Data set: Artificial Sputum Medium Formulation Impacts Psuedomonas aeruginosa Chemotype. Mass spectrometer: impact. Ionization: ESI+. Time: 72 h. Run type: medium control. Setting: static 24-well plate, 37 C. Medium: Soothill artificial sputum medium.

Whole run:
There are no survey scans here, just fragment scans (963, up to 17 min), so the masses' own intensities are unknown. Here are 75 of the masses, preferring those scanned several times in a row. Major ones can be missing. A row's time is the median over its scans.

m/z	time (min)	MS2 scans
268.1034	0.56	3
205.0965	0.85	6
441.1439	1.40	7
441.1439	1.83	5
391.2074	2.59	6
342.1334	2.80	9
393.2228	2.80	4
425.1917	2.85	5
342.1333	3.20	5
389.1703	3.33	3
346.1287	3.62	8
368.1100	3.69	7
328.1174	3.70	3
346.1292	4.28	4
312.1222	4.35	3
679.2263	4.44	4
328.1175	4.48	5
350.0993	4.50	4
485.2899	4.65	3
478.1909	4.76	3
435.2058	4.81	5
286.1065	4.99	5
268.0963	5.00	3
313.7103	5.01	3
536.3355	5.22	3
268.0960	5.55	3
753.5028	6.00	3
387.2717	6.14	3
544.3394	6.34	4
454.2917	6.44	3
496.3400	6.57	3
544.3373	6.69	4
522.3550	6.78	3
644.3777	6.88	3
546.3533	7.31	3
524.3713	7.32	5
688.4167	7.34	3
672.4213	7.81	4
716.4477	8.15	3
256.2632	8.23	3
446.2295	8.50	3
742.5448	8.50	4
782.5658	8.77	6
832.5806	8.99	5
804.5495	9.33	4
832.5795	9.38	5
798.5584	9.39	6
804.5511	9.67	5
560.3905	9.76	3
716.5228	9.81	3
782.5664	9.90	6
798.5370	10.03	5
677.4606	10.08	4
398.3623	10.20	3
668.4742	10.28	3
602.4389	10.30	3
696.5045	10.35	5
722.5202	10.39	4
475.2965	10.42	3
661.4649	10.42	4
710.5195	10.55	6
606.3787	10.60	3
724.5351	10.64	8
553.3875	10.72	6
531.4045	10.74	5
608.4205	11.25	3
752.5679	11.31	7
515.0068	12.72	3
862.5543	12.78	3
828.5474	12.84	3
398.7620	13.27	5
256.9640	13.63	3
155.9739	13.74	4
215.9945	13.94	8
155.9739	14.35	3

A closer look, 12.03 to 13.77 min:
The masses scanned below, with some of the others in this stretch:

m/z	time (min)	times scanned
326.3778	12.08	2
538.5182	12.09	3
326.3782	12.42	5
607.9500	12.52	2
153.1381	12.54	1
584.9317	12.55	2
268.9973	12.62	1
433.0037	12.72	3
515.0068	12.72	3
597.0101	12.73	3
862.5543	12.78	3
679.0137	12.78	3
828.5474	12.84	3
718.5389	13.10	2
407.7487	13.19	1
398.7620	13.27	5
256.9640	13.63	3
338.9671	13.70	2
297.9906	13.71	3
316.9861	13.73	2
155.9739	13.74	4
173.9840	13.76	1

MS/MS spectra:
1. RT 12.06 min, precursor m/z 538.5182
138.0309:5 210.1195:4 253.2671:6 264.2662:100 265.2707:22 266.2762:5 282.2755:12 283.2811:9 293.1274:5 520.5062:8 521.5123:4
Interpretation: Ion formula C34H68NO3+; adduct and structure open. A better scan would help confirm this.

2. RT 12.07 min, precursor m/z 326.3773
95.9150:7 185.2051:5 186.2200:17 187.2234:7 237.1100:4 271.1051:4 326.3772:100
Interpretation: Best ion formula, uncertain: C22H48N+.

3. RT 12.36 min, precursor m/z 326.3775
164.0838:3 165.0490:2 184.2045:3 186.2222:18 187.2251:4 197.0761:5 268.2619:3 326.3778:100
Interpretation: Ion formula C22H48N+; adduct and structure open. A better scan would help confirm this.

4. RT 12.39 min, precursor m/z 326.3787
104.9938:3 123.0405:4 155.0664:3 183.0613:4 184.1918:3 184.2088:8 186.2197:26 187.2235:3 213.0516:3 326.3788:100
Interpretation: Tentatively Didecyl-dimethylammonium, CCCCCCCCCC[N+](C)(C)CCCCCCCCCC or a related isomer (C22H48N, [M]+).

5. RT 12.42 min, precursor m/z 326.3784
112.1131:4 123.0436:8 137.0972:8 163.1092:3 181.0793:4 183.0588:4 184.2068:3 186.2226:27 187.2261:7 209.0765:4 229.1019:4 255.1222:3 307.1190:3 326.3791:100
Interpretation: Best ion formula, uncertain: C22H48N+.

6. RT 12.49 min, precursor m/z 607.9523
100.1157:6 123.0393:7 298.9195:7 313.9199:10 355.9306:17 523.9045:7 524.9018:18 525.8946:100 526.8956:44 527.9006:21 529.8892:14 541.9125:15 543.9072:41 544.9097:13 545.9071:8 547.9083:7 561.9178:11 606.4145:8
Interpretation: Likely inorganic or metal-containing ion. (p = 0.80)

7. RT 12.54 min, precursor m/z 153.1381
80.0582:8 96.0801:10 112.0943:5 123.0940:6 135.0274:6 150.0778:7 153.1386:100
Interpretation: Ion formula C9H17N2+; adduct and structure open.

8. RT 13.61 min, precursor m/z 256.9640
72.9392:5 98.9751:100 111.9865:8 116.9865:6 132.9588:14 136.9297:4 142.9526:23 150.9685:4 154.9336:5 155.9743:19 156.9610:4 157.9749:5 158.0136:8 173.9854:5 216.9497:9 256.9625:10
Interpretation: Likely inorganic or metal-containing ion. (p = 0.80)

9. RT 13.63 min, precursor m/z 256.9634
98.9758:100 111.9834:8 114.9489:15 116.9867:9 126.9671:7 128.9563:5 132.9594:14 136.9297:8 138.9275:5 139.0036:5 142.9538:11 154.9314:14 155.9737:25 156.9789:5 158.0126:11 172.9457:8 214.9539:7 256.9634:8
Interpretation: Likely inorganic or metal-containing ion. (p = 0.65)

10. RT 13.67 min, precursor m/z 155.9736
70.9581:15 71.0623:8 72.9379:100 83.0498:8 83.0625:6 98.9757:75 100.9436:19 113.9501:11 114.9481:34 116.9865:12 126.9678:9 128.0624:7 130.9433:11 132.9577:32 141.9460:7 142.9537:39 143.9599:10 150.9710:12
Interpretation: Likely inorganic or metal-containing ion. (p = 0.80)

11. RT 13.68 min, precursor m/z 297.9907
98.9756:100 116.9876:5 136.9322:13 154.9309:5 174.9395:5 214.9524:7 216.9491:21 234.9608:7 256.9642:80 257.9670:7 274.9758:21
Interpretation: Likely inorganic or metal-containing ion. (p = 0.80)

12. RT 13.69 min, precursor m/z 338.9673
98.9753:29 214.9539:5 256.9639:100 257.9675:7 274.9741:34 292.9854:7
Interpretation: Likely inorganic or metal-containing ion. (p = 0.80)

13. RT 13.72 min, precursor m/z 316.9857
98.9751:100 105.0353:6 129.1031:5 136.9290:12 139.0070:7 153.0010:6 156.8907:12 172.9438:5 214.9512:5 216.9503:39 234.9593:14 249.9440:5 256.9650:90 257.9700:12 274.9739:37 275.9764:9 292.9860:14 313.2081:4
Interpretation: Likely inorganic or metal-containing ion. (p = 0.80)

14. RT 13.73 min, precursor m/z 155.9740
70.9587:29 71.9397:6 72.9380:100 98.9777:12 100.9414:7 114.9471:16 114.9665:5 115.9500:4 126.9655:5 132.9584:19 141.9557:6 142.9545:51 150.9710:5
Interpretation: Likely inorganic or metal-containing ion. (p = 0.80)

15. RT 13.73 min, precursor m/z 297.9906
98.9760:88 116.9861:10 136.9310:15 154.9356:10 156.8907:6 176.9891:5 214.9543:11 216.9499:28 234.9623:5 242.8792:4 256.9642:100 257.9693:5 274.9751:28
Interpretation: Likely inorganic or metal-containing ion. (p = 0.80)

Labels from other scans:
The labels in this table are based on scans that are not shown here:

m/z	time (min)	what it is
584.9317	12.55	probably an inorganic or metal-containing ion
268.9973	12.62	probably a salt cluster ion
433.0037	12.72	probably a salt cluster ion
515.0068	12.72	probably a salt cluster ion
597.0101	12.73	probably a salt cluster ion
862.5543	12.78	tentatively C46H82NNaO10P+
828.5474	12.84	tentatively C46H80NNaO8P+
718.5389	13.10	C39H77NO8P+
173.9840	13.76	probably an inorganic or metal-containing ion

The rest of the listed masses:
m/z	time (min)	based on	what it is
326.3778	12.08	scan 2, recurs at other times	tentatively C22H48N+ (perhaps background, or a peak's tail)
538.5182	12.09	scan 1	probably C34H68NO3+
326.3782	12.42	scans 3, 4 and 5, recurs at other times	tentatively Didecyl-dimethylammonium or an isomer, C22H48N [M]+, usually a lab contaminant (perhaps background, or a peak's tail)
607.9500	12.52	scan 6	probably an inorganic or metal-containing ion
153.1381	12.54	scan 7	probably C9H17N2+
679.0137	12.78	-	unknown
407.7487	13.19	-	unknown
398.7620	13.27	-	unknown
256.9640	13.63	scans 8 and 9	probably an inorganic or metal-containing ion
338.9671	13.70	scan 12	probably an inorganic or metal-containing ion
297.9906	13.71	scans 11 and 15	probably an inorganic or metal-containing ion
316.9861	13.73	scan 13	probably an inorganic or metal-containing ion
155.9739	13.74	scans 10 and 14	probably an inorganic or metal-containing ion